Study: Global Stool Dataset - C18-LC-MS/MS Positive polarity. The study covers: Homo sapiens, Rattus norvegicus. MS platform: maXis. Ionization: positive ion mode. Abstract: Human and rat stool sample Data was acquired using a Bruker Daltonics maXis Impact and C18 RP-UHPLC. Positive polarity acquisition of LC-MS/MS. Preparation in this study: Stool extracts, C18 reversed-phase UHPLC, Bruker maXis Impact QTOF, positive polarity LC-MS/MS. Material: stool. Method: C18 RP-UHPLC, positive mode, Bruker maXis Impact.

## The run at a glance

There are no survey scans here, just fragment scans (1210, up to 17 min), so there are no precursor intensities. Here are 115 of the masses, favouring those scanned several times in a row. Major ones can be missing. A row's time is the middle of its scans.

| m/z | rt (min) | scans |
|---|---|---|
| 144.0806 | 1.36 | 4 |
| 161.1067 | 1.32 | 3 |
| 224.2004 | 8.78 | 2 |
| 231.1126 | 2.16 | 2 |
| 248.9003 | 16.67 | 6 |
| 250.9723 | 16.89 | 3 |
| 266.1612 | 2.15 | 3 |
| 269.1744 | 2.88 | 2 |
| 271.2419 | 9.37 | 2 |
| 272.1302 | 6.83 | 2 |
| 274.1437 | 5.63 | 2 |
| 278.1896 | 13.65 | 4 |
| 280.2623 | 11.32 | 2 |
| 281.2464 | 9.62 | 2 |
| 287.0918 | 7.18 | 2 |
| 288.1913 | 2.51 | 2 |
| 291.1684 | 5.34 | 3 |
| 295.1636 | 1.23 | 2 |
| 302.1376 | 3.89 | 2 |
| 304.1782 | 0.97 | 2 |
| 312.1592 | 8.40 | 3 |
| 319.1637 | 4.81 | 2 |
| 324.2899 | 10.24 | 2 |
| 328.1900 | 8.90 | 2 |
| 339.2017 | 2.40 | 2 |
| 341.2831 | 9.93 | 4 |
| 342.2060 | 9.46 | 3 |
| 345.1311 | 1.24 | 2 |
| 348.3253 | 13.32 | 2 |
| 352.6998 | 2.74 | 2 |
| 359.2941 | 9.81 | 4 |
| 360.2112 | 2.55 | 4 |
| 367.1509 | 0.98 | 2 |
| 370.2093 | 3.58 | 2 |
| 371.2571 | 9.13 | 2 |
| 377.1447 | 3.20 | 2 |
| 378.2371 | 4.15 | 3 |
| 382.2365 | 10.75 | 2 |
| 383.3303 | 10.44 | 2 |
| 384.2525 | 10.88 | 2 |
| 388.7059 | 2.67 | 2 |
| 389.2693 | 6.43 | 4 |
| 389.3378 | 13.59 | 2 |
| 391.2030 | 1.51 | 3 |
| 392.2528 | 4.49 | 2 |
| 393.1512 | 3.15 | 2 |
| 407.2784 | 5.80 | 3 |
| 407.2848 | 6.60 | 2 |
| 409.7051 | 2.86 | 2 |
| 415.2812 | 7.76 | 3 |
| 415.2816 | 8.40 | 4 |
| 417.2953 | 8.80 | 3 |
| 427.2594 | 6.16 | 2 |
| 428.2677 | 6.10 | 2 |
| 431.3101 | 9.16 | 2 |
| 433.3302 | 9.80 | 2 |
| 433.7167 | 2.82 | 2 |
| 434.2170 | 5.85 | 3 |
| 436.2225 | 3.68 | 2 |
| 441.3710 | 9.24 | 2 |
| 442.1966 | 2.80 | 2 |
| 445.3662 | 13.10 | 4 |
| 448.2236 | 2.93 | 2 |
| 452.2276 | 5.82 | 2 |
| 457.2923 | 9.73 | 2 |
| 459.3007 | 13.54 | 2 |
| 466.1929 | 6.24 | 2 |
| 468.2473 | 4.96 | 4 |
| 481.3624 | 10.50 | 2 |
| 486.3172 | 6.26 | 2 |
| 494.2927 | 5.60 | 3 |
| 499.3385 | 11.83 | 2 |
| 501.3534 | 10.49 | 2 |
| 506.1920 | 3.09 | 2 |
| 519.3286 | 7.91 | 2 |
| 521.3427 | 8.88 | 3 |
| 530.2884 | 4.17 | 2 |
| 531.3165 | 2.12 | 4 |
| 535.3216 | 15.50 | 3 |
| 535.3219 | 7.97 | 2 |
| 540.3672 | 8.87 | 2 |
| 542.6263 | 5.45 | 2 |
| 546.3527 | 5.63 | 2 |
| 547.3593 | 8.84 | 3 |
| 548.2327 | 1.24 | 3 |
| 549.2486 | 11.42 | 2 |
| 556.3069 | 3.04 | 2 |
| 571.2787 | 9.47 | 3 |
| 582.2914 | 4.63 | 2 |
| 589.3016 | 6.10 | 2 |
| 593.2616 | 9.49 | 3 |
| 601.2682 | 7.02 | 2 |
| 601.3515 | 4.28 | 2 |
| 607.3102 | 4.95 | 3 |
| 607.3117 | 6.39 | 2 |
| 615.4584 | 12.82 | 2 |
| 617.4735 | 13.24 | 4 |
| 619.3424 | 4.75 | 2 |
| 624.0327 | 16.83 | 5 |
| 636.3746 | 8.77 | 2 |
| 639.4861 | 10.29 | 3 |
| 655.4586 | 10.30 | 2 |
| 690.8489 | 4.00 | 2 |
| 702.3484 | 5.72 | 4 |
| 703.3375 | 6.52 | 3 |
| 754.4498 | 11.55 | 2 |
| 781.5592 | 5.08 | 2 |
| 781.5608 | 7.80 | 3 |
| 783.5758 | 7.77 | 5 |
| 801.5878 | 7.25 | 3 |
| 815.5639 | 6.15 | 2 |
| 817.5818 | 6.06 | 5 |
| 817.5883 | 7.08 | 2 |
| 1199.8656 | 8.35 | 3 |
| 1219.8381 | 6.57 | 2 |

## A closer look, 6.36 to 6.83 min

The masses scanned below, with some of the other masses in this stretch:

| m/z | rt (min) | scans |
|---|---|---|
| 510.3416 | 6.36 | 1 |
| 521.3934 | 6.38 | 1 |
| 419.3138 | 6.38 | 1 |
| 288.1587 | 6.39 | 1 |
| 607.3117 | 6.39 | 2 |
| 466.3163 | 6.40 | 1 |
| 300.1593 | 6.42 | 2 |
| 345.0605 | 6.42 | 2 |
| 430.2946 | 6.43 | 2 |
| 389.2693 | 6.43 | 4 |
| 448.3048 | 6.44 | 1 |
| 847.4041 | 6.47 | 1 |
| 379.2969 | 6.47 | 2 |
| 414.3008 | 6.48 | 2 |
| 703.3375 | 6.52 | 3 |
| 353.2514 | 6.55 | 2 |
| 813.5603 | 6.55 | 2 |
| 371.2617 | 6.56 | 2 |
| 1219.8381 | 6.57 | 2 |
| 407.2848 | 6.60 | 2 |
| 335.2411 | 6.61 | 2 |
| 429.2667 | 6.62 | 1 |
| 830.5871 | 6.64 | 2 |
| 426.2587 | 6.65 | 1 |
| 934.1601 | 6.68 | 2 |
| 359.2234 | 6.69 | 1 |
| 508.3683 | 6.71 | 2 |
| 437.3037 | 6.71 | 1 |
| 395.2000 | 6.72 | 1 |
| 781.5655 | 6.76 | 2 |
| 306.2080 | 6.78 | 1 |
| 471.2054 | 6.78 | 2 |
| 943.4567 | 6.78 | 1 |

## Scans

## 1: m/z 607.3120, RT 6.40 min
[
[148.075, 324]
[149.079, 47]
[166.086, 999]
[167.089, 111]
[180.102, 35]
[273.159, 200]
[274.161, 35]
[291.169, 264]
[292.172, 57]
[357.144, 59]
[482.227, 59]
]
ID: C33H43N4O7+; most likely C33H42N4O7 as [M+H]+. No structure assigned. Class: Tetrapyrroles and derivatives.

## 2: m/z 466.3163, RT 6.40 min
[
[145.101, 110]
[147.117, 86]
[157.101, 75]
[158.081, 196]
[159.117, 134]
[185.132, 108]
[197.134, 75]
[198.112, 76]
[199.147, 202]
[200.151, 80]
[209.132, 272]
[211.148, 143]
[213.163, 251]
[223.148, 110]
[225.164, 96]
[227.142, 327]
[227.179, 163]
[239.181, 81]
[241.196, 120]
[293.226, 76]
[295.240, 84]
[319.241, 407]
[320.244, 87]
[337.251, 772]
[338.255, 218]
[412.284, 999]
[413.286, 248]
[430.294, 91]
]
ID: Peaks explained: 412.284 C26H38NO3+, 337.251 C24H33O+. glycocholic acid, C26H43NO6, [M+H]+, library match (level 2). SMILES CC(CCC(O)=NCC(=O)O)C1CCC2C3C(O)CC4CC(O)CCC4(C)C3CC(O)C12C. Compound class: Lipids and lipid-like molecules / Steroids and steroid derivatives.

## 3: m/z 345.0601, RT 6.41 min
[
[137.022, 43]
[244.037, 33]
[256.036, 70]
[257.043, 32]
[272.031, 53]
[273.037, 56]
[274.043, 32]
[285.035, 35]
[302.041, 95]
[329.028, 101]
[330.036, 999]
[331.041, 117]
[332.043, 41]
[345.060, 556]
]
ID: Assigned ions: 329.028 C16H9O8+, 273.037 C14H9O6+, 137.022 C7H5O3+. C17H13O8+; most likely C17H12O8 as [M+H]+. No structure assigned. Class: Flavonoids.
Structure candidates for C17H12O8 [M+H]+, most likely first:
  5,3',4'-Trihydroxy-3-methoxy-6,7-methylenedioxyflavone, COc1c(-c2ccc(O)c(O)c2)oc2cc3c(c(O)c2c1=O)OCO3: 48%
  Wharangin, COc1c(-c2ccc(O)c(O)c2)oc2c3c(cc(O)c2c1=O)OCO3: 6%
  none of these: 46%

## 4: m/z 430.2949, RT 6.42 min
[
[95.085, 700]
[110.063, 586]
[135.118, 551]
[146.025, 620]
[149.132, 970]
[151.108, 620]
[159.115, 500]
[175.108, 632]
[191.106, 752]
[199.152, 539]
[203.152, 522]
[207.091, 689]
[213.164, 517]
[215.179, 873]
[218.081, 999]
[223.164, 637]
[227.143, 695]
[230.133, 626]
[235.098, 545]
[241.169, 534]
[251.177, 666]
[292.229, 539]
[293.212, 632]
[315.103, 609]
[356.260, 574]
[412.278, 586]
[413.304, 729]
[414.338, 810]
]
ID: Composition C26H40NO4+; not identified further. A better scan would help confirm this.

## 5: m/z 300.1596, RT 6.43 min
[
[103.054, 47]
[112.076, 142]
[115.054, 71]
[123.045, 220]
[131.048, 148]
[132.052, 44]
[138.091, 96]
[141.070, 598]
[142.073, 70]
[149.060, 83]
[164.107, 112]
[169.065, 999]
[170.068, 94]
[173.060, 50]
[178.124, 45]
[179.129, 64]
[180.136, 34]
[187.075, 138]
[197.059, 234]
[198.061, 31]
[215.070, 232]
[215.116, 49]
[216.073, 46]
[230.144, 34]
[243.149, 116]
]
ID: C18H22NO3+; most likely C18H21NO3 as [M+H]+. No structure assigned. A better scan would help confirm this.

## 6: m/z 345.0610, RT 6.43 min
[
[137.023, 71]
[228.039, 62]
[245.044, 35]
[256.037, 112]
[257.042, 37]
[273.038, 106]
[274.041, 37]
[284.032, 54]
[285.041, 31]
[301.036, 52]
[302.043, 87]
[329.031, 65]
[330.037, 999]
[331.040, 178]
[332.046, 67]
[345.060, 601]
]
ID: Peaks explained: 329.031 C16H9O8+, 301.036 C15H9O7+, 273.038 C14H9O6+, 137.023 C7H5O3+. C17H13O8+; most likely C17H12O8 as [M+H]+. No structure assigned. Class: Flavonoids.
Structure candidates for C17H12O8 [M+H]+, most likely first:
  5,3',4'-Trihydroxy-3-methoxy-6,7-methylenedioxyflavone, COc1c(-c2ccc(O)c(O)c2)oc2cc3c(c(O)c2c1=O)OCO3: 48%
  Wharangin, COc1c(-c2ccc(O)c(O)c2)oc2c3c(cc(O)c2c1=O)OCO3: 6%
  none of these: 46%

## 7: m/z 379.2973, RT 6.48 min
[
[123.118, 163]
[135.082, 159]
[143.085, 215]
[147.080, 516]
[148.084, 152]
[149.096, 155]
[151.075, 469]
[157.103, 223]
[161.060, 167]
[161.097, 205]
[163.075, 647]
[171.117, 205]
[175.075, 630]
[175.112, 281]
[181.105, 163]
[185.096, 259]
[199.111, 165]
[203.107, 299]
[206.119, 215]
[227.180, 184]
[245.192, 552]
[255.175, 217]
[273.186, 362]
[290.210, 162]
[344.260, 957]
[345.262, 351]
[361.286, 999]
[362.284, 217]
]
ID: Neutral losses: H2O to 361.286, H2O + NH3 to 344.260. Assigned ions: 361.286 C22H37N2O2+, 344.260 C22H34NO2+, 163.075 C10H11O2+. Best ion formula, uncertain: C22H39N2O3+.

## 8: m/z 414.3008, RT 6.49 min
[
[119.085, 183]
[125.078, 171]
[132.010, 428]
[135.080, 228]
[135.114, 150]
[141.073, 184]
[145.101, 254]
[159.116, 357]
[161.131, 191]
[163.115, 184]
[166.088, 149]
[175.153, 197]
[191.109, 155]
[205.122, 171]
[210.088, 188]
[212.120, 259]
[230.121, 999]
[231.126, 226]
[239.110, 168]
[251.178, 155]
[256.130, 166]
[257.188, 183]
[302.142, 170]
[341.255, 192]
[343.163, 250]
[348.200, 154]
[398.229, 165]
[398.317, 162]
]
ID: Composition C26H40NO3+; not identified further. A better scan would help confirm this. Some main peaks are unassigned, so the spectrum may be mixed.

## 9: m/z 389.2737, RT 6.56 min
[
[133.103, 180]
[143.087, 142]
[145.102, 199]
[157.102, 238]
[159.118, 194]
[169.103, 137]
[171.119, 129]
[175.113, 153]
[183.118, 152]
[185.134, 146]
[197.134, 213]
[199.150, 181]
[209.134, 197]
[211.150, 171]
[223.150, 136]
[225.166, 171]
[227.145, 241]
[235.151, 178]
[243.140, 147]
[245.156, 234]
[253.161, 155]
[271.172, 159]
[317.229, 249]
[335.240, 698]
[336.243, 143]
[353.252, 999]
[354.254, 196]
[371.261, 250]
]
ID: Neutral losses: H2O to 371.261, 2 H2O to 353.252, 3 H2O to 335.240. Formula candidates: C21H41O4S+, score 0.19.

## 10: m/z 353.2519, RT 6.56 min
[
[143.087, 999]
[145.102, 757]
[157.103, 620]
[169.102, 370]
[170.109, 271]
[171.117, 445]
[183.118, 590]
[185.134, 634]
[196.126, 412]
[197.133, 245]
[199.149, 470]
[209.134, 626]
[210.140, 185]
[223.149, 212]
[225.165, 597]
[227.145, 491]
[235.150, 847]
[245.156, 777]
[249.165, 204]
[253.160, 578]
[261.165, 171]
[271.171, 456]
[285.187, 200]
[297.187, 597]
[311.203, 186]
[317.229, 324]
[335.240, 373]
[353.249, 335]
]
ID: Neutral losses: H2O to 335.240, 2 H2O to 317.229, C4H8 to 297.187, C5H8 to 285.187. Formula candidates: C21H37O2S+, score 0.78. Top candidate: [M+H]+ of C21H36O2S. Assuming C21H37O2S+: peaks explained: 245.156 C13H25O2S+, 235.150 C15H23S+, 145.102 C11H13+.

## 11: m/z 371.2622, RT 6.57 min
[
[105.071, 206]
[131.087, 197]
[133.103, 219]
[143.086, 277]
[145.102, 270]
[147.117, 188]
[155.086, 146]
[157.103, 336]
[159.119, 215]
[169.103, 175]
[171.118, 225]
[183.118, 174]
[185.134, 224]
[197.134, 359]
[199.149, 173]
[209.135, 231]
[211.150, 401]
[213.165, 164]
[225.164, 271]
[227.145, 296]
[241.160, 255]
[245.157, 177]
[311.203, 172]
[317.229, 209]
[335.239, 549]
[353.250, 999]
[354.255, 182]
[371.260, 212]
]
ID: Neutral losses: H2O to 353.250, 2 H2O to 335.239, 3 H2O to 317.229. Assigned ions: 335.239 C24H31O+, 211.150 C16H19+, 197.134 C15H17+, 143.086 C11H11+. Composition C24H35O3+; not identified further. Class: Steroids and steroid derivatives.

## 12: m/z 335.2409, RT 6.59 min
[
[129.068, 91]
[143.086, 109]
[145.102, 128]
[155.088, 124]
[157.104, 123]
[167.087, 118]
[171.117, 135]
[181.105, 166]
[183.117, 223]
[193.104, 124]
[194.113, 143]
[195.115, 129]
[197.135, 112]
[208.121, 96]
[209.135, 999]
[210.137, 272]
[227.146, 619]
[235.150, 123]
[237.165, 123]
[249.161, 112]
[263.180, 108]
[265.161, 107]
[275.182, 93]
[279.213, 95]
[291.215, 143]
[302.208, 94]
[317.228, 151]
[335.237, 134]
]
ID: Neutral losses: H2O to 317.228. Formula candidates: C21H35OS+, score 0.79.

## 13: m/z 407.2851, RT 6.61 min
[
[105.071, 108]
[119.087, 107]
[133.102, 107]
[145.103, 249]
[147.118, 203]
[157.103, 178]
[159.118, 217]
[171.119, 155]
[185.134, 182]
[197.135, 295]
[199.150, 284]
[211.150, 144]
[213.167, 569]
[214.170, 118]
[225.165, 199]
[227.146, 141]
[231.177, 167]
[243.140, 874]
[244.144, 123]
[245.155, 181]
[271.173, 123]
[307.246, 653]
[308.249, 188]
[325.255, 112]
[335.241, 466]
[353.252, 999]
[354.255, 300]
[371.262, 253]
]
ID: Neutral losses: 2 H2O to 371.262, 3 H2O to 353.252. Best ion formula, uncertain: C23H39N2O4+. A better scan would help confirm this. Some main peaks are unassigned, so the spectrum may be mixed.

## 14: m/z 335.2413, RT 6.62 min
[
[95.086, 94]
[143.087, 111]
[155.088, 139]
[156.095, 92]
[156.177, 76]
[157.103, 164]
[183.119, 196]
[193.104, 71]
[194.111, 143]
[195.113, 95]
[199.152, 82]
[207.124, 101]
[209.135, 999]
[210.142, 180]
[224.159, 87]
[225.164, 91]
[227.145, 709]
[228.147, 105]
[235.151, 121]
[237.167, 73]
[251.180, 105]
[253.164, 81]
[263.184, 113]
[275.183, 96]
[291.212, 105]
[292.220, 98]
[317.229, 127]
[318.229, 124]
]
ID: Neutral losses: H2O to 317.229. Formula candidates: C21H35OS+, score 0.71. Assuming C21H35OS+: fragments: 227.145 C13H23OS+, 209.135 C13H21S+, 183.119 C11H19S+, 157.103 C9H17S+.

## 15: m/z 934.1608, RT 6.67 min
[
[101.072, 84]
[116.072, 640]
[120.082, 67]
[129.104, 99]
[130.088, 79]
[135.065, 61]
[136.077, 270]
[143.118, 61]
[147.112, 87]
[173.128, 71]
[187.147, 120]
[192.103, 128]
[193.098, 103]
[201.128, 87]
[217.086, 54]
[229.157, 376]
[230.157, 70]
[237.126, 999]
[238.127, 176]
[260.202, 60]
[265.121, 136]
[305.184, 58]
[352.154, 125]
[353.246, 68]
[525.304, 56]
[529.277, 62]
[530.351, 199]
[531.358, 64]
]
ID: Small ions: 116.072 C5H10NO2+, 101.072 C4H9N2O+.

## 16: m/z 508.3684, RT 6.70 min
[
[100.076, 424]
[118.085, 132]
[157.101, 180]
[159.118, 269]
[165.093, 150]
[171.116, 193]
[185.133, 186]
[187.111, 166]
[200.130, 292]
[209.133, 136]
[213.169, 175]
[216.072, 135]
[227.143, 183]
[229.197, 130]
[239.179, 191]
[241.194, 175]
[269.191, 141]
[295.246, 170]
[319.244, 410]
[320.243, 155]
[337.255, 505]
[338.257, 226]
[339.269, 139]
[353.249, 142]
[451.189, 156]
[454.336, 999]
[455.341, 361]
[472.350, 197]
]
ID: Neutral losses: 2 H2O to 472.350, 3 H2O to 454.336. Composition C29H50NO6+; not identified further. Class: Steroids and steroid derivatives. A better scan would help confirm this.

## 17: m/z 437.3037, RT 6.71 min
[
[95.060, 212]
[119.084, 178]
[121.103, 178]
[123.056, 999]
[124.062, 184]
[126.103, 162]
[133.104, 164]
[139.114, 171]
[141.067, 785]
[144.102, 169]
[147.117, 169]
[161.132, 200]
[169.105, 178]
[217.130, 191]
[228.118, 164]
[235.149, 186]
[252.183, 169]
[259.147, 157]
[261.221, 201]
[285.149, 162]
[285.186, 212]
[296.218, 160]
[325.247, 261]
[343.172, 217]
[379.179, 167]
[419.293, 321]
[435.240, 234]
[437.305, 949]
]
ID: Neutral losses: H2O to 419.293. Best ion formula, uncertain: C24H41N2O5+. A better scan would help confirm this.

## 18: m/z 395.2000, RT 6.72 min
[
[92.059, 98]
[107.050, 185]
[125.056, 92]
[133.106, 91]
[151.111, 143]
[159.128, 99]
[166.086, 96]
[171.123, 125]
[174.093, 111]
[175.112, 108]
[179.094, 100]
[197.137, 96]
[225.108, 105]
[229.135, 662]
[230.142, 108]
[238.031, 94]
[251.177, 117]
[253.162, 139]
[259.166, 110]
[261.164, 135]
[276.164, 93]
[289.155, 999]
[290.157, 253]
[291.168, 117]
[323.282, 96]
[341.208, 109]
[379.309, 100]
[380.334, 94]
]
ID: Best ion formula, uncertain: C23H27N2O4+. A better scan would help confirm this.

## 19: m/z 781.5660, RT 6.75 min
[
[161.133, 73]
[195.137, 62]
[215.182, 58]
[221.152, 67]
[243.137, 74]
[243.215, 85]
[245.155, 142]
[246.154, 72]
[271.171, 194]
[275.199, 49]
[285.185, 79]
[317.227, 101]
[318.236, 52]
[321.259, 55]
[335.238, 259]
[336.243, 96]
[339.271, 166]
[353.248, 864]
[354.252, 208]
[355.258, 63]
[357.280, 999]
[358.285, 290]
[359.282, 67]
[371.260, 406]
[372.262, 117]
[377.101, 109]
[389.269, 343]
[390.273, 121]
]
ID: Assigned product ions: 389.269 C24H37O4+, 371.260 C24H35O3+, 357.280 C24H37O2+, 353.248 C24H33O2+, 335.238 C24H31O+, 271.171 C18H23O2+. Best ion formula, uncertain: C48H77O8+. Class: Steroids and steroid derivatives.

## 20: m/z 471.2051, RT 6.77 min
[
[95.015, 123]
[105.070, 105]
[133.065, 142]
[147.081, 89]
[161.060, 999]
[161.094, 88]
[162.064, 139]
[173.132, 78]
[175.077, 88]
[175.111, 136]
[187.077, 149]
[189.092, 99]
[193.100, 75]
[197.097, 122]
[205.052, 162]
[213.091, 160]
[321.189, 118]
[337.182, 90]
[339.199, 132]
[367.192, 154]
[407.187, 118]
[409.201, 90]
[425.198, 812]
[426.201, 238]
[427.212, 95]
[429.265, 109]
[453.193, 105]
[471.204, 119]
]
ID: Neutral losses: CH2O2 (formic acid (or H2O + CO)) to 425.198. Formula C26H30O8, ion [M+H]+. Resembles Limonin (CC1(C)OC2CC(=O)OCC23C1CC(=O)C1(C)C3CCC2(C)C(c3ccoc3)OC(=O)C3OC321) but not peak for peak; possibly an isomer.

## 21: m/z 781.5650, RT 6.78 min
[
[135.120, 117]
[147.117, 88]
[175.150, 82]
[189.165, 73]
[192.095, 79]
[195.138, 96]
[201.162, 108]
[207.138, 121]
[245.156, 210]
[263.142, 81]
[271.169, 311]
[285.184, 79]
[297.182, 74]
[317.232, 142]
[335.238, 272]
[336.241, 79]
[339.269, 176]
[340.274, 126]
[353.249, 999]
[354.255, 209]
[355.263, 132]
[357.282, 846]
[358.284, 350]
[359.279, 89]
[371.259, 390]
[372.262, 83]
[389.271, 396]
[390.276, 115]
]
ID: Assigned product ions: 389.271 C24H37O4+, 371.259 C24H35O3+, 335.238 C24H31O+, 271.169 C18H23O2+. C48H77O8+; most likely C48H76O8 as [M+H]+. No structure assigned. Class: Steroids and steroid derivatives.
Structure candidates for C48H76O8 [M+H]+, most likely first:
  CC(CCC(=O)O)C1CCC2C3C(O)CC4CC(OC(=O)CCC(C)C5CCC6C7C(=O)CC8CC(O)CCC8(C)C7CC(O)C56C)CCC4(C)C3CCC12C (in silico): 10%
  CC(CCC(=O)OC1CCC2(C)C(C1)CC(O)C1C2CCC2(C)C(C(C)CCC(=O)O)CCC12)C1CCC2C3C(=O)C(O)C4CC(O)CCC4(C)C3CCC12C (in silico): 6%
  none of these: 84%

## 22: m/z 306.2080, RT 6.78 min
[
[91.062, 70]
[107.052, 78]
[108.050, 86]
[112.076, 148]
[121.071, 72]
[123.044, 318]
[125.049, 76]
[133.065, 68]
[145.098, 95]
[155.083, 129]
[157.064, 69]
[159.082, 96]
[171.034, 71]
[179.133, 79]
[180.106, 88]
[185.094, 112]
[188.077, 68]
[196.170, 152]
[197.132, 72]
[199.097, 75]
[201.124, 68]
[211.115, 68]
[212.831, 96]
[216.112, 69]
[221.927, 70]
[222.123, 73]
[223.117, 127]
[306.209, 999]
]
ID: Composition C18H28NO3+; not identified further. A better scan would help confirm this.

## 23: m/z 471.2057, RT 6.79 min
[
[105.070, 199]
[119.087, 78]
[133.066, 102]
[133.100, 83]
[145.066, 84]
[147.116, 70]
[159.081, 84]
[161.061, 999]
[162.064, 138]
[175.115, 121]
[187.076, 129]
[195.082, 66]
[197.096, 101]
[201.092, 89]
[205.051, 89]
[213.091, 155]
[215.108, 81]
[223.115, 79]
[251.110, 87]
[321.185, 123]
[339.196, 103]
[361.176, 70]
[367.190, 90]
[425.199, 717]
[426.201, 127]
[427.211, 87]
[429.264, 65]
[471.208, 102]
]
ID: Fragments: 425.199 C25H29O6+, 321.185 C22H25O2+, 213.091 C14H13O2+, 187.076 C12H11O2+, 161.061 C10H9O2+, 105.070 C8H9+. Limonin, CC1(C)OC2CC(=O)OCC23C1CC(=O)C1(C)C3CCC2(C)C(c3ccoc3)OC(=O)C3OC321 or a close isomer (C26H30O8, [M+H]+).
Structure candidates for C26H30O8 [M+H]+, most likely first:
  Limonin, CC1(C)OC2CC(=O)OCC23C1CC(=O)C1(C)C3CCC2(C)C(c3ccoc3)OC(=O)C3OC321: 45%
  none of these: 55%

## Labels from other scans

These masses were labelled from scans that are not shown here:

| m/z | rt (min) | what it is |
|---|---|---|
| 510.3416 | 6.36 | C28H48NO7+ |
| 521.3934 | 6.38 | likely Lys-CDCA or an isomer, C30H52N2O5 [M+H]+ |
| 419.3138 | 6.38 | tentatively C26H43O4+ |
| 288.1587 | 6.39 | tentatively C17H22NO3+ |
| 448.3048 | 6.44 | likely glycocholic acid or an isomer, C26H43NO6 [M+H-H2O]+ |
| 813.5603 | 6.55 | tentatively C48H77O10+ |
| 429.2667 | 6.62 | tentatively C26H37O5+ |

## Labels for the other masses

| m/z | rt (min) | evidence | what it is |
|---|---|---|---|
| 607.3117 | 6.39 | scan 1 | probably C33H42N4O7 [M+H]+ |
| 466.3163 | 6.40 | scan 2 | putatively glycocholic acid, C26H43NO6 [M+H]+ |
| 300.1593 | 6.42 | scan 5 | probably C18H21NO3 [M+H]+ |
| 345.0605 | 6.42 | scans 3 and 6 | probably C17H12O8 [M+H]+ |
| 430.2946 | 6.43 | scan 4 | probably C26H40NO4+ |
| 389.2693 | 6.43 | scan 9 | unassigned |
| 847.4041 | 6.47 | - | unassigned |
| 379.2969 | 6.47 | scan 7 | tentatively C22H39N2O3+ |
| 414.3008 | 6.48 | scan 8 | probably C26H40NO3+ (the spectrum may be mixed) |
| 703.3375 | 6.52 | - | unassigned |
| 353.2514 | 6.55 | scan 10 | unassigned |
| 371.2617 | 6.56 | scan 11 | C24H35O3+ |
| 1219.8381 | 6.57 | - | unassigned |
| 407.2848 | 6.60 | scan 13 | tentatively C23H39N2O4+ (the spectrum may be mixed) |
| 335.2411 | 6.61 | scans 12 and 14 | unassigned |
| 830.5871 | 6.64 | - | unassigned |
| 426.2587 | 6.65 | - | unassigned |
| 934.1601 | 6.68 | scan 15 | unassigned |
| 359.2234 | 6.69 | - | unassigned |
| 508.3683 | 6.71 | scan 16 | probably C29H50NO6+ |
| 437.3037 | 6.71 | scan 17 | tentatively C24H41N2O5+ |
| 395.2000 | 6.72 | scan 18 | tentatively C23H27N2O4+ |
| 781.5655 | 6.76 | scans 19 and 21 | probably C48H76O8 [M+H]+ |
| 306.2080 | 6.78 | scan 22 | probably C18H28NO3+ |
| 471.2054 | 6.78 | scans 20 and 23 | Limonin or an isomer, C26H30O8 [M+H]+ |
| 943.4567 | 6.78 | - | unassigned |